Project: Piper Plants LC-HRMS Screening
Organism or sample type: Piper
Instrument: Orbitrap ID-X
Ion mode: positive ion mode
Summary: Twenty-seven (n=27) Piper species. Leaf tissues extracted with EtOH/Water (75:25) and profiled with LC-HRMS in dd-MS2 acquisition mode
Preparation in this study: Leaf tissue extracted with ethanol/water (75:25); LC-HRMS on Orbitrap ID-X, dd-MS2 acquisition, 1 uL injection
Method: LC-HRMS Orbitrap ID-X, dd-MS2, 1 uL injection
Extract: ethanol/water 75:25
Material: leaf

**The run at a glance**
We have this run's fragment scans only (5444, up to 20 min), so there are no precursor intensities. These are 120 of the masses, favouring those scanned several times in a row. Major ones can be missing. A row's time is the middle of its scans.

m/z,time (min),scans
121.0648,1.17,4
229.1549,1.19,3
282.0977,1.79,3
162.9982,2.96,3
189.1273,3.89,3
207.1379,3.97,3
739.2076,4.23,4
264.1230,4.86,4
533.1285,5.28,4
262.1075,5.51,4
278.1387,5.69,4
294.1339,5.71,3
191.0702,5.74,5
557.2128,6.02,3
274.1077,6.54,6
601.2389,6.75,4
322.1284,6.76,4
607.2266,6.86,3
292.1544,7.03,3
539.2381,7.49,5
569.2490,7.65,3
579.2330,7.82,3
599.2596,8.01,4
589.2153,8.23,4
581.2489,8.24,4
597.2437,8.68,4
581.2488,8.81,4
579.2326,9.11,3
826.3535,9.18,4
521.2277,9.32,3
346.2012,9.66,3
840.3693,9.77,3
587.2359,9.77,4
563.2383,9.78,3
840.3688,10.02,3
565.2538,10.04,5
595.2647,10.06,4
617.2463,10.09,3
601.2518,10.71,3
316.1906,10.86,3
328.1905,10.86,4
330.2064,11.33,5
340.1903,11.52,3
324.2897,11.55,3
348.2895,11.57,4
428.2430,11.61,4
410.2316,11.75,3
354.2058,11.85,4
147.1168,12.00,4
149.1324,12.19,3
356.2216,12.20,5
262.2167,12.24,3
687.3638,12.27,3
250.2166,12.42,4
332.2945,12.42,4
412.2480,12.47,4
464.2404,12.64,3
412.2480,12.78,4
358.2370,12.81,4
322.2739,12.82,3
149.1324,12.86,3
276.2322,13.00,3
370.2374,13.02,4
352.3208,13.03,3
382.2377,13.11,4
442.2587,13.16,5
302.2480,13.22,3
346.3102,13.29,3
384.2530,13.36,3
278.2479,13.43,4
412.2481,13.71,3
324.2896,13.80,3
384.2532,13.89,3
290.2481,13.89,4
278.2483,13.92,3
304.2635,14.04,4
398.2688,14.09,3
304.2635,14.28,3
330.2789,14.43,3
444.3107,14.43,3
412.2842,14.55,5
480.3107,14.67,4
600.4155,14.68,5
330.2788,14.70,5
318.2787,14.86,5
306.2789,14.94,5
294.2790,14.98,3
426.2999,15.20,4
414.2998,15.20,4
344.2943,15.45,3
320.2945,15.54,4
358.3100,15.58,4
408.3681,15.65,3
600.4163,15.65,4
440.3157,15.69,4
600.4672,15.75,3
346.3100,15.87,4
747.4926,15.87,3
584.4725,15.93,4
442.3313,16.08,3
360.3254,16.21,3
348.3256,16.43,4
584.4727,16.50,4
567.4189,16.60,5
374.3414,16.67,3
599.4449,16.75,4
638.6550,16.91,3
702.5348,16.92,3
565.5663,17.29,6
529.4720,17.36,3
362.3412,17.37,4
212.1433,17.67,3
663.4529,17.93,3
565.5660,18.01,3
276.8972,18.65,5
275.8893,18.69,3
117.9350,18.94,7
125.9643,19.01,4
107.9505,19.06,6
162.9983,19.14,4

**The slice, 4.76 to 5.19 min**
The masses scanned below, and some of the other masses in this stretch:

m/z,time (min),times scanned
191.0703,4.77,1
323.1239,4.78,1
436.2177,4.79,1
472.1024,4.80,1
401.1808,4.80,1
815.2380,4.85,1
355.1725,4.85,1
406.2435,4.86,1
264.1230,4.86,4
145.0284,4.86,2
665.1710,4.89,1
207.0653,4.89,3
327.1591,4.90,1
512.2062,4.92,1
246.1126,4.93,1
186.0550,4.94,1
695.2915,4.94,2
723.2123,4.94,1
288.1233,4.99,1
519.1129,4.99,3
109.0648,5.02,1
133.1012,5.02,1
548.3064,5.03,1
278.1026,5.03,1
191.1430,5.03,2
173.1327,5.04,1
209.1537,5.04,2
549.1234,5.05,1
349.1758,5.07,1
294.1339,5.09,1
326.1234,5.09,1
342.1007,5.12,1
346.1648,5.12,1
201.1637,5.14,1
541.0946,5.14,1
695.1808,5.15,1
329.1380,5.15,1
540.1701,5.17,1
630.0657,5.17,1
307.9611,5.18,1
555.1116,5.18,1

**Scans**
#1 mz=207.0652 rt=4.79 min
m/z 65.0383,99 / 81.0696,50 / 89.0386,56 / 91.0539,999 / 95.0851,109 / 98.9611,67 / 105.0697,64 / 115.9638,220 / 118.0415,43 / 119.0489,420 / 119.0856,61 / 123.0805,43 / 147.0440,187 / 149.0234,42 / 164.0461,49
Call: The ion is C11H11O4+. Class: Cinnamic acids and derivatives.
Assigned peaks: m/z 149.0234 C8H5O3+; m/z 147.0440 C9H7O2+; m/z 123.0805 C8H11O+; m/z 119.0856 C9H11+; m/z 119.0489 C8H7O+; m/z 105.0697 C8H9+; m/z 91.0539 C7H7+; m/z 89.0386 C7H5+; m/z 65.0383 C5H5+

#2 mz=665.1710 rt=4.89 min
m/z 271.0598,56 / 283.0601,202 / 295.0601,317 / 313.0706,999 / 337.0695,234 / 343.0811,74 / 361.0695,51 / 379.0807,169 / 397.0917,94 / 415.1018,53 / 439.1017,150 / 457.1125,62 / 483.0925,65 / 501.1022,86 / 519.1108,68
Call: C30H33O17+; most likely C30H32O17 as [M+H]+. No structure assigned.
Assigned peaks: m/z 519.1108 C24H23O13+; m/z 501.1022 C24H21O12+; m/z 483.0925 C24H19O11+; m/z 457.1125 C23H21O10+; m/z 439.1017 C23H19O9+; m/z 415.1018 C21H19O9+; m/z 397.0917 C21H17O8+; m/z 379.0807 C21H15O7+; m/z 361.0695 C21H13O6+; m/z 343.0811 C18H15O7+; m/z 337.0695 C19H13O6+; m/z 313.0706 C17H13O6+; m/z 295.0601 C17H11O5+; m/z 283.0601 C16H11O5+; m/z 271.0598 C15H11O5+

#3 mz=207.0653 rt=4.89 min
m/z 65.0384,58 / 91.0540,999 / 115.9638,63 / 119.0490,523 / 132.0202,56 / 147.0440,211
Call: The ion is C11H11O4+. Class: Cinnamic acids and derivatives.
Assigned peaks: m/z 147.0440 C9H7O2+; m/z 119.0490 C8H7O+; m/z 91.0540 C7H7+; m/z 65.0384 C5H5+

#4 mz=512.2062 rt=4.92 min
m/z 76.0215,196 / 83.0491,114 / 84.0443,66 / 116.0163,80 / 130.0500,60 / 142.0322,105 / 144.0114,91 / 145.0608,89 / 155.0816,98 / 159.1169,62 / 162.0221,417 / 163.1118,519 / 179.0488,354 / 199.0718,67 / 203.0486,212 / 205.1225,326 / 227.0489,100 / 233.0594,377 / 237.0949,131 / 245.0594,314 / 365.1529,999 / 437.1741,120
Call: C23H34N3O8S+; most likely C23H33N3O8S as [M+H]+. No structure assigned. Class: Carboxylic acids and derivatives.
Structure candidates for C23H33N3O8S [M+H]+, most likely first: CCCC(SCC(NC(=O)CCC(N)C(=O)O)C(=O)NCC(=O)O)C1(C)OC(=O)C2=C1CCC=C2 (0.15); CC(C)(C)c1ccc(C(CC(=O)O)SCC(NC(=O)CCC(N)C(=O)O)C(=O)NCC(=O)O)cc1 (in silico) (0.05); other (0.80)
Assigned peaks: m/z 437.1741 C21H29N2O6S+; m/z 365.1529 C18H25N2O4S+; m/z 205.1225 C13H17O2+; m/z 199.0718 C8H11N2O4+; m/z 163.1118 C11H15O+; m/z 162.0221 C5H8NO3S+; m/z 159.1169 C12H15+; m/z 155.0816 C7H11N2O2+; m/z 145.0608 C5H9N2O3+; m/z 144.0114 C5H6NO2S+; m/z 142.0322 C6H8NOS+; m/z 130.0500 C5H8NO3+; m/z 116.0163 C4H6NOS+; m/z 84.0443 C4H6NO+; m/z 83.0491 C5H7O+; m/z 76.0215 C2H6NS+

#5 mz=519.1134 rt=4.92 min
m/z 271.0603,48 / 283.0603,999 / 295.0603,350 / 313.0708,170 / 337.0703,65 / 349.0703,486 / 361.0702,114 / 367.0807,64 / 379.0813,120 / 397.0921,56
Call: C24H23O13+; most likely C24H22O13 as [M+H]+. No structure assigned. Class: Flavonoids.
Assigned peaks: m/z 397.0921 C21H17O8+; m/z 379.0813 C21H15O7+; m/z 367.0807 C20H15O7+; m/z 361.0702 C21H13O6+; m/z 349.0703 C20H13O6+; m/z 337.0703 C19H13O6+; m/z 313.0708 C17H13O6+; m/z 295.0603 C17H11O5+; m/z 283.0603 C16H11O5+; m/z 271.0603 C15H11O5+

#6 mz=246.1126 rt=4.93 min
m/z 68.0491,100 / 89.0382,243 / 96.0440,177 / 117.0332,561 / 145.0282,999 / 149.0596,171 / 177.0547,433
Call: The ion is C14H16NO3+. Class: Cinnamic acids and derivatives.
Assigned peaks: m/z 177.0547 C10H9O3+; m/z 149.0596 C9H9O2+; m/z 145.0282 C9H5O2+; m/z 117.0332 C8H5O+; m/z 96.0440 C5H6NO+; m/z 89.0382 C7H5+; m/z 68.0491 C4H6N+

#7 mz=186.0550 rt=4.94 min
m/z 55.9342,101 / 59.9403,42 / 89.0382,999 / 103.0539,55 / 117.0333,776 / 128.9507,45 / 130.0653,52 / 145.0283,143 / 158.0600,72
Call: The ion is C11H8NO2+.
Assigned peaks: m/z 158.0600 C10H8NO+; m/z 145.0283 C9H5O2+; m/z 130.0653 C9H8N+; m/z 117.0333 C8H5O+; m/z 103.0539 C8H7+; m/z 89.0382 C7H5+

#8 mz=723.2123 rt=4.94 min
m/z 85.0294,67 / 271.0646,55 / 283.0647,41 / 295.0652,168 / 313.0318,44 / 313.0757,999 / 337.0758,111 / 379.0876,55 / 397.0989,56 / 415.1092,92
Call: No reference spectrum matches. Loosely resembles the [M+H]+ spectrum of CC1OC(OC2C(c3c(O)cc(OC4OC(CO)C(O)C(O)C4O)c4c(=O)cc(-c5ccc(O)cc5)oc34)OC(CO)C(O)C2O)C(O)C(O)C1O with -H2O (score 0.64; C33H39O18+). No confident formula.

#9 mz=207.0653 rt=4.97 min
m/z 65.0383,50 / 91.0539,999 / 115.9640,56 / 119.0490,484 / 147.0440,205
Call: The ion is C11H11O4+. Class: Cinnamic acids and derivatives.
Assigned peaks: m/z 147.0440 C9H7O2+; m/z 119.0490 C8H7O+; m/z 91.0539 C7H7+; m/z 65.0383 C5H5+

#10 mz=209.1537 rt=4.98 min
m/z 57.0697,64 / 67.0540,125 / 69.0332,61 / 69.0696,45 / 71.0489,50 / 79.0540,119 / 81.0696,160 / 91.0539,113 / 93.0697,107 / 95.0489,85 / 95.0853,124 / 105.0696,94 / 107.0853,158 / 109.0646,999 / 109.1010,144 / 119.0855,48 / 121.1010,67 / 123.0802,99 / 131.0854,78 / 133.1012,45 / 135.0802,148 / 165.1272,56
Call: The ion is C13H21O2+.
Assigned peaks: m/z 165.1272 C11H17O+; m/z 135.0802 C9H11O+; m/z 133.1012 C10H13+; m/z 131.0854 C10H11+; m/z 123.0802 C8H11O+; m/z 121.1010 C9H13+; m/z 119.0855 C9H11+; m/z 109.1010 C8H13+; m/z 109.0646 C7H9O+; m/z 107.0853 C8H11+; m/z 105.0696 C8H9+; m/z 95.0853 C7H11+; m/z 95.0489 C6H7O+; m/z 93.0697 C7H9+; m/z 91.0539 C7H7+; m/z 81.0696 C6H9+; m/z 79.0540 C6H7+; m/z 71.0489 C4H7O+; m/z 69.0696 C5H9+; m/z 69.0332 C4H5O+; m/z 67.0540 C5H7+; m/z 57.0697 C4H9+

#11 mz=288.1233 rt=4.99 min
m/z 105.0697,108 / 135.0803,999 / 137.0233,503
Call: The ion is C16H18NO4+.
Assigned peaks: m/z 137.0233 C7H5O3+; m/z 135.0803 C9H11O+; m/z 105.0697 C8H9+

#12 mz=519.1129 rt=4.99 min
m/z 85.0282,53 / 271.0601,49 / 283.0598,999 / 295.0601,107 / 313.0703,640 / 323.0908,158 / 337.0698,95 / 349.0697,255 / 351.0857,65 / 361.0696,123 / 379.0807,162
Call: C24H23O13+; most likely C24H22O13 as [M+H]+. No structure assigned. Class: Flavonoids.
Assigned peaks: m/z 379.0807 C21H15O7+; m/z 361.0696 C21H13O6+; m/z 351.0857 C20H15O6+; m/z 349.0697 C20H13O6+; m/z 337.0698 C19H13O6+; m/z 323.0908 C19H15O5+; m/z 313.0703 C17H13O6+; m/z 295.0601 C17H11O5+; m/z 283.0598 C16H11O5+; m/z 271.0601 C15H11O5+; m/z 85.0282 C4H5O2+

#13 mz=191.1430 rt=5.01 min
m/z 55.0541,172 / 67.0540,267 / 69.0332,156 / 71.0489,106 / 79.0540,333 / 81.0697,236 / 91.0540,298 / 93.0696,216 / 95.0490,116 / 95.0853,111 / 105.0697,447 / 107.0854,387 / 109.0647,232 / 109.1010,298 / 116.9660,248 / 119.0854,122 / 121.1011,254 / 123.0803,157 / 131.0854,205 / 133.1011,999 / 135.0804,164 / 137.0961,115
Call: The ion is C13H19O+.
Assigned peaks: m/z 137.0961 C9H13O+; m/z 135.0804 C9H11O+; m/z 133.1011 C10H13+; m/z 131.0854 C10H11+; m/z 123.0803 C8H11O+; m/z 121.1011 C9H13+; m/z 119.0854 C9H11+; m/z 109.1010 C8H13+; m/z 109.0647 C7H9O+; m/z 107.0854 C8H11+; m/z 105.0697 C8H9+; m/z 95.0853 C7H11+; m/z 95.0490 C6H7O+; m/z 93.0696 C7H9+; m/z 91.0540 C7H7+; m/z 81.0697 C6H9+; m/z 79.0540 C6H7+; m/z 71.0489 C4H7O+; m/z 69.0332 C4H5O+; m/z 67.0540 C5H7+; m/z 55.0541 C4H7+

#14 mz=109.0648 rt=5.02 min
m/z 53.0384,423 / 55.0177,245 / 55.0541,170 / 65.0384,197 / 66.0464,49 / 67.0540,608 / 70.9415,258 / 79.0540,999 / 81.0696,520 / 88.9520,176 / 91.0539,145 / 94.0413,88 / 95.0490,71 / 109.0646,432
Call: The ion is C7H9O+.
Assigned peaks: m/z 109.0646 C7H9O+ precursor; m/z 95.0490 C6H7O+; m/z 91.0539 C7H7+; m/z 81.0696 C6H9+; m/z 79.0540 C6H7+; m/z 67.0540 C5H7+; m/z 65.0384 C5H5+; m/z 55.0541 C4H7+; m/z 55.0177 C3H3O+; m/z 53.0384 C4H5+

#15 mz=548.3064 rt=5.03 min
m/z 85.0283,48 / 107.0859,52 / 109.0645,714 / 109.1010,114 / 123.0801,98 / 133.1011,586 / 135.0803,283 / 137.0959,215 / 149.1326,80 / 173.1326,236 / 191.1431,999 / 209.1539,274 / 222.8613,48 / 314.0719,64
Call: C26H46NO11+; most likely C26H42O11 as [M+NH4]+. No structure assigned. Class: Fatty Acyls.
Assigned peaks: m/z 314.0719 C9H16NO11+; m/z 209.1539 C13H21O2+; m/z 191.1431 C13H19O+; m/z 173.1326 C13H17+; m/z 149.1326 C11H17+; m/z 137.0959 C9H13O+; m/z 135.0803 C9H11O+; m/z 133.1011 C10H13+; m/z 123.0801 C8H11O+; m/z 109.1010 C8H13+; m/z 109.0645 C7H9O+; m/z 107.0859 C8H11+; m/z 85.0283 C4H5O2+

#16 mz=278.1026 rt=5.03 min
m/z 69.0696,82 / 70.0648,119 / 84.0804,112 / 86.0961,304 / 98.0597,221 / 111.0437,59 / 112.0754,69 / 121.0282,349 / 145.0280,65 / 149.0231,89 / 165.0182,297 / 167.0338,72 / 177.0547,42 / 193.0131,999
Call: Ion formula probably C14H16NO5+.
Assigned peaks: m/z 193.0131 C9H5O5+; m/z 177.0547 C10H9O3+; m/z 167.0338 C8H7O4+; m/z 165.0182 C8H5O4+; m/z 149.0231 C8H5O3+; m/z 145.0280 C9H5O2+; m/z 121.0282 C7H5O2+; m/z 112.0754 C6H10NO+; m/z 111.0437 C6H7O2+; m/z 98.0597 C5H8NO+; m/z 84.0804 C5H10N+; m/z 70.0648 C4H8N+; m/z 69.0696 C5H9+

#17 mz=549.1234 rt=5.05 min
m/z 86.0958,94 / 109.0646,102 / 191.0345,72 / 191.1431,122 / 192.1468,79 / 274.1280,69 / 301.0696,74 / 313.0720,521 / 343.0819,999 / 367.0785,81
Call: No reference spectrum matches. No confident formula. Low-mass fragments fit 109.0646 C7H9O+, 86.0958 C5H12N+.

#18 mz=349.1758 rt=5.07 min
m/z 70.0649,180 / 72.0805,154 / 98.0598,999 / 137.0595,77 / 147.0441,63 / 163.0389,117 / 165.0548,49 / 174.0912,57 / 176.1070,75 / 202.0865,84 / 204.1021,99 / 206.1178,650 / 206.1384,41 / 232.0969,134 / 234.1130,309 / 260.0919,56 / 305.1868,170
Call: C18H25N2O5+; most likely C18H24N2O5 as [M+H]+. No structure assigned.
Assigned peaks: m/z 260.0919 C14H14NO4+; m/z 234.1130 C13H16NO3+; m/z 232.0969 C13H14NO3+; m/z 206.1384 C9H20NO4+; m/z 206.1178 C12H16NO2+; m/z 204.1021 C12H14NO2+; m/z 202.0865 C12H12NO2+; m/z 176.1070 C11H14NO+; m/z 174.0912 C11H12NO+; m/z 165.0548 C9H9O3+; m/z 163.0389 C9H7O3+; m/z 147.0441 C9H7O2+; m/z 137.0595 C8H9O2+; m/z 98.0598 C5H8NO+; m/z 72.0805 C4H10N+; m/z 70.0649 C4H8N+

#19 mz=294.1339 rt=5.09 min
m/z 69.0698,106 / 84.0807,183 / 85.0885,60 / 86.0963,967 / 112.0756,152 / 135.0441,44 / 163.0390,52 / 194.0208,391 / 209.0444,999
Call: The ion is C15H20NO5+.
Assigned peaks: m/z 209.0444 C10H9O5+; m/z 194.0208 C9H6O5+•; m/z 163.0390 C9H7O3+; m/z 135.0441 C8H7O2+; m/z 112.0756 C6H10NO+; m/z 86.0963 C5H12N+; m/z 84.0807 C5H10N+; m/z 69.0698 C5H9+

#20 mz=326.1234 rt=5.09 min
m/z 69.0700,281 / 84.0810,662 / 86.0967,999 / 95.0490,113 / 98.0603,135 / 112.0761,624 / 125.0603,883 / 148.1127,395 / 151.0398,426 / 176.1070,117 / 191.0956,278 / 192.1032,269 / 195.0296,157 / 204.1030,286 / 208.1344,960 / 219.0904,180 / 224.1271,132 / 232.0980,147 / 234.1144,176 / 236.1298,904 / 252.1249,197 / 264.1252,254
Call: Ion formula probably C15H20NO7+.
Assigned peaks: m/z 224.1271 C12H18NO3+; m/z 176.1070 C11H14NO+; m/z 148.1127 C10H14N+; m/z 125.0603 C7H9O2+; m/z 112.0761 C6H10NO+; m/z 98.0603 C5H8NO+; m/z 95.0490 C6H7O+; m/z 86.0967 C5H12N+; m/z 84.0810 C5H10N+; m/z 69.0700 C5H9+

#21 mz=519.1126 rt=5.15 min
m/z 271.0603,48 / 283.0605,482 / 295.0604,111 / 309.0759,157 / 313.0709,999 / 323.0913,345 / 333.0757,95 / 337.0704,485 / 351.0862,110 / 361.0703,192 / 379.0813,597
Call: C24H23O13+; most likely C24H22O13 as [M+H]+. No structure assigned. Class: Flavonoids.
Assigned peaks: m/z 379.0813 C21H15O7+; m/z 361.0703 C21H13O6+; m/z 351.0862 C20H15O6+; m/z 337.0704 C19H13O6+; m/z 333.0757 C20H13O5+; m/z 323.0913 C19H15O5+; m/z 313.0709 C17H13O6+; m/z 309.0759 C18H13O5+; m/z 295.0604 C17H11O5+; m/z 283.0605 C16H11O5+; m/z 271.0603 C15H11O5+

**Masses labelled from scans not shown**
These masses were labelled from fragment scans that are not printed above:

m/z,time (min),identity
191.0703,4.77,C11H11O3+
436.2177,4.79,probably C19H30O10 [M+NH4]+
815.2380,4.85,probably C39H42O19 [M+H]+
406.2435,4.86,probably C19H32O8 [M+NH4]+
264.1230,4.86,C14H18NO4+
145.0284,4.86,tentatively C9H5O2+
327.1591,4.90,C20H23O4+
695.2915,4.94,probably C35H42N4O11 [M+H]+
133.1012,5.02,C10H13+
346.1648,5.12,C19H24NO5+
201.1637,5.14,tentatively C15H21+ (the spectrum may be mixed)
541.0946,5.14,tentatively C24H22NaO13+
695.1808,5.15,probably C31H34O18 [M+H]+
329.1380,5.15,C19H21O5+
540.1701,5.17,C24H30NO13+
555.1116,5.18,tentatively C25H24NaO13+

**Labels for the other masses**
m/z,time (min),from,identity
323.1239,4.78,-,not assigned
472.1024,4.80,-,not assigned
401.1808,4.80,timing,probably [M+H-H2O]+ of the molecule that gives 436.2177 (C19H30O10)
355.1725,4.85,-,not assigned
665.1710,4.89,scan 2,probably C30H32O17 [M+H]+
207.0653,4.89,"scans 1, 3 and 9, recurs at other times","C11H11O4+ (perhaps background, or a peak's tail)"
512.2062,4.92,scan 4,probably C23H33N3O8S [M+H]+
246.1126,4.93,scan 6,C14H16NO3+
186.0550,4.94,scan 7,C11H8NO2+
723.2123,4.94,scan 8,not assigned
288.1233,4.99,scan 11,C16H18NO4+
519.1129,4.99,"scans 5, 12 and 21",probably C24H22O13 [M+H]+
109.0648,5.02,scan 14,C7H9O+
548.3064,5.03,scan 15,probably C26H42O11 [M+NH4]+
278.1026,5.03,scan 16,tentatively C14H16NO5+
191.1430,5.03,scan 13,C13H19O+
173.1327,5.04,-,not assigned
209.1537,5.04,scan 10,C13H21O2+
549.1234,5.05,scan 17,not assigned
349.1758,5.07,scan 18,probably C18H24N2O5 [M+H]+
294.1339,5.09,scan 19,C15H20NO5+
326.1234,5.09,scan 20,tentatively C15H20NO7+
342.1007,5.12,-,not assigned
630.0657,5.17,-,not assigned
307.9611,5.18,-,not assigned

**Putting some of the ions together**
- At 4.79 min, 2 masses probably come from one molecule, C19H30O10: 436.2177 [M+NH4]+ and 401.1808 [M+H-H2O]+.